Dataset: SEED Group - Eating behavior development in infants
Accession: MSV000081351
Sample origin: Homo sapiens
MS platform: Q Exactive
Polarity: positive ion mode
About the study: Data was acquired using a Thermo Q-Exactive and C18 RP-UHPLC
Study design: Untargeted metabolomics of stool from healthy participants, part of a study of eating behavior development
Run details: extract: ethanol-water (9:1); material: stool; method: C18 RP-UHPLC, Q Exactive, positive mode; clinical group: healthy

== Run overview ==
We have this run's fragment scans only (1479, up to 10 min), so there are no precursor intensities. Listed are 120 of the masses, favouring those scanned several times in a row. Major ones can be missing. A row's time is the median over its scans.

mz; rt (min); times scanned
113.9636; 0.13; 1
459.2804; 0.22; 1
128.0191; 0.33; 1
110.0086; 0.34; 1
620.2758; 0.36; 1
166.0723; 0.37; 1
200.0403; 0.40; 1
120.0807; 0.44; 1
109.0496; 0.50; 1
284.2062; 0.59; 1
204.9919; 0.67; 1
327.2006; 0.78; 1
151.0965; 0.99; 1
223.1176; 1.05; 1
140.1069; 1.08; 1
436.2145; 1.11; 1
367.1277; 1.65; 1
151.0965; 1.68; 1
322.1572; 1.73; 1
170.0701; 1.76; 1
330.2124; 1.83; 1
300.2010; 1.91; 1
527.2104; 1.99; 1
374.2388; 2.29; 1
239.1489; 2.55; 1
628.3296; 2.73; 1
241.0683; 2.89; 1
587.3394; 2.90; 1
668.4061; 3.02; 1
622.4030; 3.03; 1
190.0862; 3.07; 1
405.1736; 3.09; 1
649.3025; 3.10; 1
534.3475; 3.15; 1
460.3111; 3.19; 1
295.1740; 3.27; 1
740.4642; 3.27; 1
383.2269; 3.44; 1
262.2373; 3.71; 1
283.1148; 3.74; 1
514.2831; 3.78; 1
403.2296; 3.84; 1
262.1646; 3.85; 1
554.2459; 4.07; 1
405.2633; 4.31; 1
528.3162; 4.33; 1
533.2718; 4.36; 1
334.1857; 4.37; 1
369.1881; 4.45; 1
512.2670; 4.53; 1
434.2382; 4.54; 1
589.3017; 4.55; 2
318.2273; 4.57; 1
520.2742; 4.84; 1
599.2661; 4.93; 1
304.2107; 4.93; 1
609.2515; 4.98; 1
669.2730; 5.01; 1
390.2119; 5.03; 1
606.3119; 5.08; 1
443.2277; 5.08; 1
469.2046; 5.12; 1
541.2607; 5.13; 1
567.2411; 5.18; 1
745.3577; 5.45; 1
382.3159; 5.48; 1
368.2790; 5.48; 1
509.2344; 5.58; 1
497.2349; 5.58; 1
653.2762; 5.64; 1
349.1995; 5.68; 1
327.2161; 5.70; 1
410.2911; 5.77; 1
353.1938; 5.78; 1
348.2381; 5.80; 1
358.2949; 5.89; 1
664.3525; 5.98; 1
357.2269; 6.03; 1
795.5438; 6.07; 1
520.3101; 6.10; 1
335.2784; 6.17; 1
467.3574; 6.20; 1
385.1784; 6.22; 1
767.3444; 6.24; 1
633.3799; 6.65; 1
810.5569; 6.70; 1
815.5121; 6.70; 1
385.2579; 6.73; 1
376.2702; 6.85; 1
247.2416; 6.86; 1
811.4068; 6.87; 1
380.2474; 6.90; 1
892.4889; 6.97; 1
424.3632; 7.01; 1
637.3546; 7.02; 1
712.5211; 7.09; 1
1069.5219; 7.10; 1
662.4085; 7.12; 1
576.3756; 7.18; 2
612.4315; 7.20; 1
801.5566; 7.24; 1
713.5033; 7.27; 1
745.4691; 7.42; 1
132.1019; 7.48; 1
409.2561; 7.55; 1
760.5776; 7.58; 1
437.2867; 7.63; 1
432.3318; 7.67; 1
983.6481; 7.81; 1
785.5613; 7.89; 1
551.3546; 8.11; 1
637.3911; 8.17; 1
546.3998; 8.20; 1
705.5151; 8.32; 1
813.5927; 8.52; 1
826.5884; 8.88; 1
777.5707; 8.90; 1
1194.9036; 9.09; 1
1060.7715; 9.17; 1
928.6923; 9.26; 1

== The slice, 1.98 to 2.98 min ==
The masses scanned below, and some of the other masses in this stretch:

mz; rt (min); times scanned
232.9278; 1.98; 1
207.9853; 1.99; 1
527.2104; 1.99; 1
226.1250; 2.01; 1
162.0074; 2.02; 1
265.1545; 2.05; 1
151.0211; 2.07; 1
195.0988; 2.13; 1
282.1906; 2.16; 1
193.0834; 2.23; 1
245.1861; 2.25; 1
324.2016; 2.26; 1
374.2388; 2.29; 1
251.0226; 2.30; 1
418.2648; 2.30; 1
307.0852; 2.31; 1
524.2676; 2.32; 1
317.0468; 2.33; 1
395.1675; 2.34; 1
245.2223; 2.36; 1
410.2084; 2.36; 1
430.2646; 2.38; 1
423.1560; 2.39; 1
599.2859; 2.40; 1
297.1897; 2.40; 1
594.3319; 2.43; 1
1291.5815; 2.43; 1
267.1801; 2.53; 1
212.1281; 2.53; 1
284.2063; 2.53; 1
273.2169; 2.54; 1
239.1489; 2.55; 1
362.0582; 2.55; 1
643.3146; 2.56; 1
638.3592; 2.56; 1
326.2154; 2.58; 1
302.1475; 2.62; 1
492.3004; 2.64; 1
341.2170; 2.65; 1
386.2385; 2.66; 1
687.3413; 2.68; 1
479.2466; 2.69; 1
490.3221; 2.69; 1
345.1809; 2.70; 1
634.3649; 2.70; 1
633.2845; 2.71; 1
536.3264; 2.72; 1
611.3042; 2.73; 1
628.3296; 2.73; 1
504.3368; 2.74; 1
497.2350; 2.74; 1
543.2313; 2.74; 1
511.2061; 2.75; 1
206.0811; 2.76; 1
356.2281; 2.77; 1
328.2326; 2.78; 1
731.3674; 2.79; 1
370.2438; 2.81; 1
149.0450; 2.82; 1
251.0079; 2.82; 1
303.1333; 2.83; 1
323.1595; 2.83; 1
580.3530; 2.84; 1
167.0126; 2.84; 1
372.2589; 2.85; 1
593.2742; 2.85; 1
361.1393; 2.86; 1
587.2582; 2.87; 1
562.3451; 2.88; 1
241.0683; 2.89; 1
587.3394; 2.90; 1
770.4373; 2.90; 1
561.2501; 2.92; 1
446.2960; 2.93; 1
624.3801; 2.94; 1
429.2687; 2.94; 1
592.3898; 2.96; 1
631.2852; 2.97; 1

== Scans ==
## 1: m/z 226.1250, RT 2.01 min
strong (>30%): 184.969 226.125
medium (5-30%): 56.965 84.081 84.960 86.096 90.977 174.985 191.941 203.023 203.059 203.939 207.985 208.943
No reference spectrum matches. No formula scored well. By mass alone: 86.096 C5H12N+, 84.081 C5H10N+.

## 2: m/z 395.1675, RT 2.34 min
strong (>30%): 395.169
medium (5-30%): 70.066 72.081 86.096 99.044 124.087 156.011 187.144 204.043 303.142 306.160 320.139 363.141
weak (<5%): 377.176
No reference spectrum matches. No formula scored well. Precursor loses CH4O to 363.141. By mass alone: 124.087 C6H10N3+, 99.044 C5H7O2+, 86.096 C5H12N+, 72.081 C4H10N+, 70.066 C4H8N+. Often a marker: 86.096 (leucine or isoleucine immonium), 70.066 (proline immonium); isomers are possible.

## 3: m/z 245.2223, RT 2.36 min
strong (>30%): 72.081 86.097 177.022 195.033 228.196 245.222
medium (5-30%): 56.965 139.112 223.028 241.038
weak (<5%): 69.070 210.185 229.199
Ion formula probably C13H29N2O2+. This ion alone may not settle the call.

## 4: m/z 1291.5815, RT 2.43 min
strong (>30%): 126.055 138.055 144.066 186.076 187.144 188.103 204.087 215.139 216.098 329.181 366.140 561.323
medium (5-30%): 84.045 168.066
Ion formula probably C58H84N12NaO20+. This ion alone may not settle the call. Estimated probability 0.64.
Peak formulas, by exact mass: 84.045 C4H6NO+; 126.055 C6H8NO2+; 138.055 C7H8NO2+; 144.066 C6H10NO3+; 168.066 C8H10NO3+; 186.076 C8H12NO4+; 187.144 C9H19N2O2+; 188.103 C7H14N3O3+; 204.087 C8H14NO5+; 215.139 C10H19N2O3+; 216.098 C8H14N3O4+

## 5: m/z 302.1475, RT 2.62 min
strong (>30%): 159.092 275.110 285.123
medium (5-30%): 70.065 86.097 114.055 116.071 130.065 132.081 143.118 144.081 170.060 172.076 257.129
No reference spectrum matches. No formula scored well. By mass alone: 159.092 C10H11N2+, 144.081 C10H10N+, 143.118 C7H15N2O+, 132.081 C9H10N+, 130.065 C9H8N+, 116.071 C5H10NO2+, 114.055 C5H8NO2+, 86.097 C5H12N+, 70.065 C4H8N+. Often a marker: 159.092 (tryptophan immonium), 70.065 (proline immonium); isomers are possible.

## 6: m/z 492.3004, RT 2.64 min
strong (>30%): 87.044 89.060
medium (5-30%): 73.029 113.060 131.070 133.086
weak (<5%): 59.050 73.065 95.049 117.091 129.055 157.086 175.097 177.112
Tentatively OCCOCCOCCOCCOCCOOCCOCCOCCOCCOCCO or a related isomer (C20H42O12, [M+NH4]+). Estimated probability 0.52. Likely class: Organooxygen compounds.
Peak formulas, by exact mass: 73.029 C3H5O2+; 87.044 C4H7O2+; 89.060 C4H9O2+; 95.049 C6H7O+; 113.060 C6H9O2+; 131.070 C6H11O3+; 175.097 C8H15O4+
Structure candidates for C20H42O12 [M+NH4]+, most likely first: OCCOCCOCCOCCOCCOOCCOCCOCCOCCOCCO: 20%; none of these: 80%

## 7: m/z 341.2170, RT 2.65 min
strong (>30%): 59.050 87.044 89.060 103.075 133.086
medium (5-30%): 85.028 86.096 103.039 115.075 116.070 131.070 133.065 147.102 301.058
[M+H]+ of C15H32O8; best candidate, uncertain: COCCOCCOCCOCCOCCOCCOCCO. Estimated probability 0.58. Likely class: Organooxygen compounds.
Peak formulas, by exact mass: 59.050 C3H7O+; 85.028 C4H5O2+; 87.044 C4H7O2+; 89.060 C4H9O2+; 103.039 C4H7O3+; 103.075 C5H11O2+; 115.075 C6H11O2+; 131.070 C6H11O3+; 133.065 C9H9O+; 147.102 C7H15O3+
Structure candidates for C15H32O8 [M+H]+, most likely first: COCCOCCOCCOCCOCCOCCOCCO: 58%; none of these: 42%

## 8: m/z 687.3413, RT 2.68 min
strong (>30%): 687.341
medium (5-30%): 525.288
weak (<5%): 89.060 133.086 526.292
Likely formula C28H56O17 ([M+Na]+, ion C28H56NaO17+). Estimated probability 0.78.
Peak formulas, by exact mass: 89.060 C4H9O2+; 525.288 C22H46NaO12+; 687.341 C28H56NaO17+ precursor
Structure candidates for C28H56O17 [M+Na]+, most likely first: OCCOCCOCCOCCOCCOCCOCCOCCOCCOCCOCCOC1OC(CO)C(O)C(O)C1O (in silico): 18%; none of these: 82%

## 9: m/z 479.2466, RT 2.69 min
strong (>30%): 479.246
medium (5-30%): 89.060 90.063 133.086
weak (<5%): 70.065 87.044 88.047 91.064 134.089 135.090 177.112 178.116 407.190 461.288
Likely formula C20H40O11 ([M+Na]+, ion C20H40NaO11+). This ion alone may not settle the call. Estimated probability 0.80.
Peak formulas, by exact mass: 87.044 C4H7O2+; 89.060 C4H9O2+; 177.112 C8H17O4+; 479.246 C20H40NaO11+ precursor

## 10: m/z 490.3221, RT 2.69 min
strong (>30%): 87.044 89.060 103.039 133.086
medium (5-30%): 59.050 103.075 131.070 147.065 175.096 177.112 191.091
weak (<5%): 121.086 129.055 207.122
[M+NH4]+ of C21H44O11; best candidate, uncertain: COCCOCCOCCOCCOCCOCCOCCOCCOCCOCCO. Estimated probability 0.53. Likely class: Organooxygen compounds.
Peak formulas, by exact mass: 59.050 C3H7O+; 87.044 C4H7O2+; 89.060 C4H9O2+; 103.039 C4H7O3+; 103.075 C5H11O2+; 129.055 C6H9O3+; 131.070 C6H11O3+; 147.065 C6H11O4+; 175.096 C8H15O4+; 177.112 C8H17O4+; 191.091 C8H15O5+
Structure candidates for C21H44O11 [M+NH4]+, most likely first: COCCOCCOCCOCCOCCOCCOCCOCCOCCOCCO: 53%; none of these: 47%

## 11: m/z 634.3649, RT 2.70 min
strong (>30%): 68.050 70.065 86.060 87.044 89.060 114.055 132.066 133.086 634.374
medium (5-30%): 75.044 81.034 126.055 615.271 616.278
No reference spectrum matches. Ranked ion formulas (unconfirmed): C27H56NO15+ 0.36. By mass alone: 132.066 C5H10NO3+, 126.055 C6H8NO2+, 114.055 C5H8NO2+, 89.060 C4H9O2+, 87.044 C4H7O2+, 86.060 C4H8NO+, 81.034 C5H5O+, 75.044 C3H7O2+, 70.065 C4H8N+, 68.050 C4H6N+. Often a marker: 89.060 (polyethylene glycol unit), 70.065 (proline immonium); isomers are possible.

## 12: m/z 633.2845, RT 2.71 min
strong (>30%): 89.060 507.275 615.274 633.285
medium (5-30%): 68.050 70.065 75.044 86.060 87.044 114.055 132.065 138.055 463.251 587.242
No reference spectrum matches. Ranked ion formulas (unconfirmed): C32H45N2O9S+ 0.18. Precursor loses H2O to 615.274, C2H6O to 587.242. By mass alone: 138.055 C7H8NO2+, 132.065 C5H10NO3+, 114.055 C5H8NO2+, 89.060 C4H9O2+, 87.044 C4H7O2+, 86.060 C4H8NO+, 75.044 C3H7O2+, 70.065 C4H8N+, 68.050 C4H6N+. Often a marker: 89.060 (polyethylene glycol unit), 70.065 (proline immonium); isomers are possible.

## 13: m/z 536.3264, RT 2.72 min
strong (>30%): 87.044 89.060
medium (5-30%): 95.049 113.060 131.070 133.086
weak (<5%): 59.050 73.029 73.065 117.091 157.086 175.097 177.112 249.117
Likely formula C22H46O13 ([M+NH4]+, ion C22H50NO13+). Estimated probability 0.84. Likely class: Organooxygen compounds.
Peak formulas, by exact mass: 73.029 C3H5O2+; 87.044 C4H7O2+; 89.060 C4H9O2+; 95.049 C6H7O+; 113.060 C6H9O2+; 131.070 C6H11O3+; 157.086 C8H13O3+; 177.112 C8H17O4+

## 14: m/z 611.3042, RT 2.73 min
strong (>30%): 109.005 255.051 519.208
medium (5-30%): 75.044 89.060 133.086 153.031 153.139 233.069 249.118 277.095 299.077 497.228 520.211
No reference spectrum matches. No formula scored well. By mass alone: 153.139 C9H17N2+, 89.060 C4H9O2+, 75.044 C3H7O2+. Often a marker: 89.060 (polyethylene glycol unit); isomers are possible.

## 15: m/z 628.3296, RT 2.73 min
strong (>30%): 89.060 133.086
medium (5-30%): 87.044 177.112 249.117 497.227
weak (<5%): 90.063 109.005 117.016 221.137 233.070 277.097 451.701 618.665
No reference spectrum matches. No formula scored well. By mass alone: 89.060 C4H9O2+, 87.044 C4H7O2+. Often a marker: 89.060 (polyethylene glycol unit); isomers are possible.

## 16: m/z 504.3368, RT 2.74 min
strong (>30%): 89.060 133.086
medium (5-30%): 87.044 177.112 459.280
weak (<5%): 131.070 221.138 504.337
[M+NH4]+ of C22H46O11; best candidate, uncertain: CCOCCOCCOCCOCCOCCOCCOCCOCCOCCOCCO. Estimated probability 0.64. Likely class: Organooxygen compounds.
Peak formulas, by exact mass: 87.044 C4H7O2+; 89.060 C4H9O2+; 177.112 C8H17O4+; 459.280 C20H43O11+ loss of C2H7N; 504.337 C22H50NO11+ precursor
Structure candidates for C22H46O11 [M+NH4]+, most likely first: CCOCCOCCOCCOCCOCCOCCOCCOCCOCCOCCO: 64%; OCCOCCOCCOCCOCCCCOCCOCCOCCOCCOCCO: 3%; none of these: 33%

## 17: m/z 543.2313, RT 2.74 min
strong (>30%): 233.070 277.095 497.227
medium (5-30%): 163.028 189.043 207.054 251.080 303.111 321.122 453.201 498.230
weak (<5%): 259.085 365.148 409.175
Ion formula probably C26H36N2NaO9+. This ion alone may not settle the call. Estimated probability 0.68.
Peak formulas, by exact mass: 251.080 C13H12N2NaO2+; 259.085 C15H12N2NaO+; 277.095 C15H14N2NaO2+; 303.111 C17H16N2NaO2+; 321.122 C17H18N2NaO3+; 365.148 C19H22N2NaO4+; 497.227 C25H34N2NaO7+ loss of CH2O2

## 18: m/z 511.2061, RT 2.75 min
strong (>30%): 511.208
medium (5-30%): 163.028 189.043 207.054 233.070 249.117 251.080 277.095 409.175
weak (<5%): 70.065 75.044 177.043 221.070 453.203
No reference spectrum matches. No formula scored well. By mass alone: 75.044 C3H7O2+, 70.065 C4H8N+. Often a marker: 70.065 (proline immonium); isomers are possible.

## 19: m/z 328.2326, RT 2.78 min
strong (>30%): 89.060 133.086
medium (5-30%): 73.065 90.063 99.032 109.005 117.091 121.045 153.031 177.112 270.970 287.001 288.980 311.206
Ion formula probably C14H34NO7+. Estimated probability 0.56.
Peak formulas, by exact mass: 73.065 C4H9O+; 89.060 C4H9O2+; 117.091 C6H13O2+; 177.112 C8H17O4+; 311.206 C14H31O7+ loss of NH3
Structure candidates for C14H30O7 [M+NH4]+, most likely first: CCOCCOCCOCCOCCOCCOCCO: 22%; none of these: 78%

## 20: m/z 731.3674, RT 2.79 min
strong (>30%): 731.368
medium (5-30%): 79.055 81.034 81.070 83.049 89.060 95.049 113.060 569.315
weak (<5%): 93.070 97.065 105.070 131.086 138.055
Ion formula probably C30H60NaO18+. A better scan would help confirm this. Estimated probability 0.74.
Peak formulas, by exact mass: 79.055 C6H7+; 81.034 C5H5O+; 81.070 C6H9+; 83.049 C5H7O+; 89.060 C4H9O2+; 93.070 C7H9+; 95.049 C6H7O+; 97.065 C6H9O+; 105.070 C8H9+; 113.060 C6H9O2+; 131.086 C10H11+; 569.315 C24H50NaO13+; 731.368 C30H60NaO18+ precursor
Structure candidates for C30H60O18 [M+Na]+, most likely first: OCCOCCOCCOCCOCCOCCOCCOCCOCCOCCOCCOCCOC1OC(CO)C(O)C(O)C1O (in silico): 10%; none of these: 90%

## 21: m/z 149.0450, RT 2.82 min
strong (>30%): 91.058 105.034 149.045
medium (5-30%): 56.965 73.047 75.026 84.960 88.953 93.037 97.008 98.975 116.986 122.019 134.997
Ion formula probably C5H9O5+. This spectrum alone may not be enough to confirm it. Some main peaks are unassigned, so the spectrum may be mixed.

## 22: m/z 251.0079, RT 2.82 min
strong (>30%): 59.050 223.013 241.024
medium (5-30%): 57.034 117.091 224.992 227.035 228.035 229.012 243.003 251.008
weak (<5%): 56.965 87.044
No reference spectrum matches. No formula scored well. Precursor loses CO to 223.013. By mass alone: 59.050 C3H7O+, 57.034 C3H5O+.

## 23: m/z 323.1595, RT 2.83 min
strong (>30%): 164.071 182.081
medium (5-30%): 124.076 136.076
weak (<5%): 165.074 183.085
Ion formula probably C16H23N2O5+. Estimated probability 0.51.
Peak formulas, by exact mass: 124.076 C7H10NO+; 136.076 C8H10NO+; 164.071 C9H10NO2+; 182.081 C9H12NO3+

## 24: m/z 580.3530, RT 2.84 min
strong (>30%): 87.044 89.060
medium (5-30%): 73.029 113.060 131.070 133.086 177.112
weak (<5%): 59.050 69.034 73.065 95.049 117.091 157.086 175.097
Ion formula probably C24H54NO14+. Estimated probability 0.66. Likely class: Organooxygen compounds.
Peak formulas, by exact mass: 73.029 C3H5O2+; 87.044 C4H7O2+; 89.060 C4H9O2+; 95.049 C6H7O+; 113.060 C6H9O2+; 131.070 C6H11O3+; 157.086 C8H13O3+; 175.097 C8H15O4+; 177.112 C8H17O4+
Structure candidates for C24H50O14 [M+NH4]+, most likely first: OCCOCCOCCOCCOCCOCCOCCOCCOCCOCCOCCOCCOO: 20%; OCCOCCOCCOCCOCCOCCOOCCOCCOCCOCCOCCOCCO: 4%; none of these: 76%

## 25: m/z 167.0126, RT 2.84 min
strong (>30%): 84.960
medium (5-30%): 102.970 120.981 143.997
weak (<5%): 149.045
Reads as inorganic or metal-containing ion. Estimated probability 0.80.

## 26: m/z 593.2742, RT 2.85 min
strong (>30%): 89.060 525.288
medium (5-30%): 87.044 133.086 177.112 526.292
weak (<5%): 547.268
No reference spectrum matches. No formula scored well. By mass alone: 89.060 C4H9O2+, 87.044 C4H7O2+. Often a marker: 89.060 (polyethylene glycol unit); isomers are possible.

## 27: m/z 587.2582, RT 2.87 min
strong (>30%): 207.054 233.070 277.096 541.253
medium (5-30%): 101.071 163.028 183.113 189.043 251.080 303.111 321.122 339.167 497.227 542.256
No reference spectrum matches. No formula scored well. Precursor loses CH2O2 to 541.253. By mass alone: 101.071 C4H9N2O+.

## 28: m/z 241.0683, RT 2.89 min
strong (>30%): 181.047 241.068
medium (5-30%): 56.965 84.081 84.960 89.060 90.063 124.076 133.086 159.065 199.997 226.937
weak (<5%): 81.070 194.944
[M+Na]+ of C9H14O6; best candidate, uncertain: triacetin, CC(=O)OCC(COC(C)=O)OC(C)=O. Estimated probability 0.56.
Peak formulas, by exact mass: 81.070 C6H9+; 89.060 C4H9O2+; 159.065 C7H11O4+ loss of C2H3NaO2; 181.047 C7H10NaO4+ loss of C2H4O2; 241.068 C9H14NaO6+ precursor
Structure candidates for C9H14O6 [M+Na]+, most likely first: triacetin, CC(=O)OCC(COC(C)=O)OC(C)=O: 56%; dimethyl 3-acetyloxypentanedioate, COC(=O)CC(CC(=O)OC)OC(C)=O: 4%; none of these: 40%

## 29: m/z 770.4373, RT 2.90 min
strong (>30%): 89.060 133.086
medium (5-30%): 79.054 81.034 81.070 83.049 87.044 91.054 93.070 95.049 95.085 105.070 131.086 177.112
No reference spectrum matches. No formula scored well. By mass alone: 131.086 C10H11+, 105.070 C8H9+, 95.085 C7H11+, 95.049 C6H7O+, 93.070 C7H9+, 91.054 C7H7+, 89.060 C4H9O2+, 87.044 C4H7O2+, 83.049 C5H7O+, 81.070 C6H9+, 81.034 C5H5O+, 79.054 C6H7+. Often a marker: 89.060 (polyethylene glycol unit); isomers are possible.

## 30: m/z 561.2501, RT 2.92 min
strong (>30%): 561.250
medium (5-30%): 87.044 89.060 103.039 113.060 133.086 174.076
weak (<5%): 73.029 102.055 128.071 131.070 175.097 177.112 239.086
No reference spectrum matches. Ranked ion formulas (unconfirmed): C21H41N2O15+ 0.78. If C21H41N2O15+: assigned ions: 177.112 C8H17O4+, 175.097 C8H15O4+, 174.076 C7H12NO4+, 131.070 C6H11O3+, 128.071 C6H10NO2+, 113.060 C6H9O2+, 103.039 C4H7O3+, 102.055 C4H8NO2+, 89.060 C4H9O2+, 87.044 C4H7O2+, 73.029 C3H5O2+.

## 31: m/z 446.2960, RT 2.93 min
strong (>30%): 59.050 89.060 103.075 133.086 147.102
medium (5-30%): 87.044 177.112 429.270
[M+NH4]+ of C19H40O10, probably nonaethylene glycol monomethyl ether, COCCOCCOCCOCCOCCOCCOCCOCCOCCO. Estimated probability 0.74.
Peak formulas, by exact mass: 59.050 C3H7O+; 87.044 C4H7O2+; 89.060 C4H9O2+; 103.075 C5H11O2+ from *CCOCCOC; 147.102 C7H15O3+ from *CCOCCOCCOC; 177.112 C8H17O4+; 429.270 C19H41O10+ loss of NH3
Structure candidates for C19H40O10 [M+NH4]+, most likely first: nonaethylene glycol monomethyl ether, COCCOCCOCCOCCOCCOCCOCCOCCOCCO: 74%; none of these: 26%

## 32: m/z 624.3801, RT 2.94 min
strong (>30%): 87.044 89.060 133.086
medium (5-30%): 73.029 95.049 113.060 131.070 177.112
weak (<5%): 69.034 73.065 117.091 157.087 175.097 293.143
Ion formula probably C26H58NO15+. This ion alone may not settle the call. Estimated probability 0.55.
Peak formulas, by exact mass: 73.029 C3H5O2+; 73.065 C4H9O+; 87.044 C4H7O2+; 89.060 C4H9O2+; 95.049 C6H7O+; 113.060 C6H9O2+; 117.091 C6H13O2+; 131.070 C6H11O3+; 157.087 C8H13O3+; 177.112 C8H17O4+

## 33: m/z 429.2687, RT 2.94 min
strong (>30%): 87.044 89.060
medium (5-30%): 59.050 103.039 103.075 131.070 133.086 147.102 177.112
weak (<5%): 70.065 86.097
Comes out with scan 31, and the two masses fit one molecule, C19H40O10, as [M+NH4]+ there and [M+H]+ here. [M+H]+ of C19H40O10; best candidate, uncertain: nonaethylene glycol monomethyl ether, COCCOCCOCCOCCOCCOCCOCCOCCOCCO. Estimated probability 0.53. Likely class: Organooxygen compounds.
Peak formulas, by exact mass: 59.050 C3H7O+; 87.044 C4H7O2+; 89.060 C4H9O2+; 103.039 C4H7O3+; 103.075 C5H11O2+; 131.070 C6H11O3+; 147.102 C7H15O3+; 177.112 C8H17O4+
Structure candidates for C19H40O10 [M+H]+, most likely first: nonaethylene glycol monomethyl ether, COCCOCCOCCOCCOCCOCCOCCOCCOCCO: 53%; none of these: 47%

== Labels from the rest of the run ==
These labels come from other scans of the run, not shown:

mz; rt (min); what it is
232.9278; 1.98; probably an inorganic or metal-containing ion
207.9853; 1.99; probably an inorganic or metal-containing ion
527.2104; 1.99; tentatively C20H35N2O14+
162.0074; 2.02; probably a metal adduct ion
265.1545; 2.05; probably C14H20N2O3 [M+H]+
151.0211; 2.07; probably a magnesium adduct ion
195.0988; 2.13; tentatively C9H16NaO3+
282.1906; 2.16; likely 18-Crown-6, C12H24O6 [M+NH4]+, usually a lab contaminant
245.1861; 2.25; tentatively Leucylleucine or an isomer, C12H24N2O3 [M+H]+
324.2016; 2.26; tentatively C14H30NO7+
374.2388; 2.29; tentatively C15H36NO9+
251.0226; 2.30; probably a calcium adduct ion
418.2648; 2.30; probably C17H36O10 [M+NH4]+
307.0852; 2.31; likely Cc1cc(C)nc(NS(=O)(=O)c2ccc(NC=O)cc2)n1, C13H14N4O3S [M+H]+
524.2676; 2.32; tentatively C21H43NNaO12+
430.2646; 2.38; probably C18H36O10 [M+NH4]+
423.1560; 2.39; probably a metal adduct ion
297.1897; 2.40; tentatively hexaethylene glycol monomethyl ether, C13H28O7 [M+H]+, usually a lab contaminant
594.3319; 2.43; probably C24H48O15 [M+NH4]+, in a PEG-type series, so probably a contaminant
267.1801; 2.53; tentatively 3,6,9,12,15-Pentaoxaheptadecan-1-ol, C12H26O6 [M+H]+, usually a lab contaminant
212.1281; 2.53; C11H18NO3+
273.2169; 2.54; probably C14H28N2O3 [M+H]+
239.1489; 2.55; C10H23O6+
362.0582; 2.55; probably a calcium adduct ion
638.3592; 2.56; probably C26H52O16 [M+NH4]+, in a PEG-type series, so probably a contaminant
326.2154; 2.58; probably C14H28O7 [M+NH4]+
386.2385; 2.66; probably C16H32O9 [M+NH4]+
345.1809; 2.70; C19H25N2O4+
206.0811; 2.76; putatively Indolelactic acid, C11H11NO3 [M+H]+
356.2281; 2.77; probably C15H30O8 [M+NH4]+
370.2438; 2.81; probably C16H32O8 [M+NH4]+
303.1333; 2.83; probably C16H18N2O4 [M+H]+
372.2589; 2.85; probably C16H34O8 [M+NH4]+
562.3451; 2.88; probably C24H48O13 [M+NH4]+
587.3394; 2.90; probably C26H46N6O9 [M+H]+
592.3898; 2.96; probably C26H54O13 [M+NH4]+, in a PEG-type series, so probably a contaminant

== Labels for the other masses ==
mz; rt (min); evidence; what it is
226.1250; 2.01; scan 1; unknown
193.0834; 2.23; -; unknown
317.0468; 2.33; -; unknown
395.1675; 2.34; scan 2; unknown
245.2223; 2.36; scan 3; tentatively C13H29N2O2+
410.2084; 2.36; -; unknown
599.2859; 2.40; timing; probably [M+Na]+ of the molecule that gives 594.3319 (C24H48O15), in a PEG-type series, so probably a contaminant
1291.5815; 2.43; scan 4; tentatively C58H84N12NaO20+
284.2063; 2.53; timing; probably [M+NH4]+ of the molecule that gives 267.1801 (tentatively 3,6,9,12,15-Pentaoxaheptadecan-1-ol), usually a lab contaminant
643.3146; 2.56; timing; probably [M+Na]+ of the molecule that gives 638.3592 (C26H52O16), in a PEG-type series, so probably a contaminant
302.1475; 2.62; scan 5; unknown
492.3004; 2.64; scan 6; tentatively OCCOCCOCCOCCOCCOOCCOCCOCCOCCOCCO or an isomer, C20H42O12 [M+NH4]+, usually a lab contaminant
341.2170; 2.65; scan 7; tentatively COCCOCCOCCOCCOCCOCCOCCO, C15H32O8 [M+H]+, usually a lab contaminant
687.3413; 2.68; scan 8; probably C28H56O17 [M+Na]+
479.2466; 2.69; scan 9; probably C20H40O11 [M+Na]+
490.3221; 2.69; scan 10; tentatively COCCOCCOCCOCCOCCOCCOCCOCCOCCOCCO, C21H44O11 [M+NH4]+, usually a lab contaminant
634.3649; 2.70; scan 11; unknown
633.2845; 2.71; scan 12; unknown
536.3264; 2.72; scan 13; probably C22H46O13 [M+NH4]+, in a PEG-type series, so probably a contaminant
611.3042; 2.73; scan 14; unknown
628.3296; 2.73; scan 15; unknown
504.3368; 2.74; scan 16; tentatively CCOCCOCCOCCOCCOCCOCCOCCOCCOCCOCCO, C22H46O11 [M+NH4]+, usually a lab contaminant
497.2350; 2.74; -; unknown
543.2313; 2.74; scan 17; tentatively C26H36N2NaO9+
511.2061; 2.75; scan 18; unknown
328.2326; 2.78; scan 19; tentatively C14H34NO7+
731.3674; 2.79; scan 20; tentatively C30H60NaO18+
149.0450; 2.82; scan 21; tentatively C5H9O5+ (the spectrum may be mixed)
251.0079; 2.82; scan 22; unknown
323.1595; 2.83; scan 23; tentatively C16H23N2O5+
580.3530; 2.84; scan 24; tentatively C24H54NO14+, in a PEG-type series, so probably a contaminant
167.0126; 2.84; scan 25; probably an inorganic or metal-containing ion
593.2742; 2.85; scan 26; unknown
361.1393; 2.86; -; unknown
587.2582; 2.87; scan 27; unknown
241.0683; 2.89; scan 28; tentatively triacetin, C9H14O6 [M+Na]+
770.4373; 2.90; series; likely a PEG-type polymer or detergent, in a series 44.026 Da apart in neutral mass
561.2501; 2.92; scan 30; unknown
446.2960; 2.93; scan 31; likely nonaethylene glycol monomethyl ether, C19H40O10 [M+NH4]+, usually a lab contaminant
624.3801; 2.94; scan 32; tentatively C26H58NO15+, in a PEG-type series, so probably a contaminant
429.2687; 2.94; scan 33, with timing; probably [M+H]+ of the molecule that gives 446.2960 (likely nonaethylene glycol monomethyl ether), usually a lab contaminant
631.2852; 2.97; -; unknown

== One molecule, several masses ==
- At 2.43 min, 2 masses probably come from one molecule, C24H48O15, in a PEG-type series, so probably a contaminant: 594.3319 [M+NH4]+ and 599.2859 [M+Na]+.
- At 2.53 min, 2 masses probably come from one molecule, tentatively 3,6,9,12,15-Pentaoxaheptadecan-1-ol (C12H26O6), usually a lab contaminant: 267.1801 [M+H]+ and 284.2063 [M+NH4]+.
- At 2.56 min, 2 masses probably come from one molecule, C26H52O16, in a PEG-type series, so probably a contaminant: 638.3592 [M+NH4]+ and 643.3146 [M+Na]+.
- At 2.93 min, 2 masses probably come from one molecule, likely nonaethylene glycol monomethyl ether (C19H40O10), usually a lab contaminant: 446.2960 [M+NH4]+ and 429.2687 [M+H]+.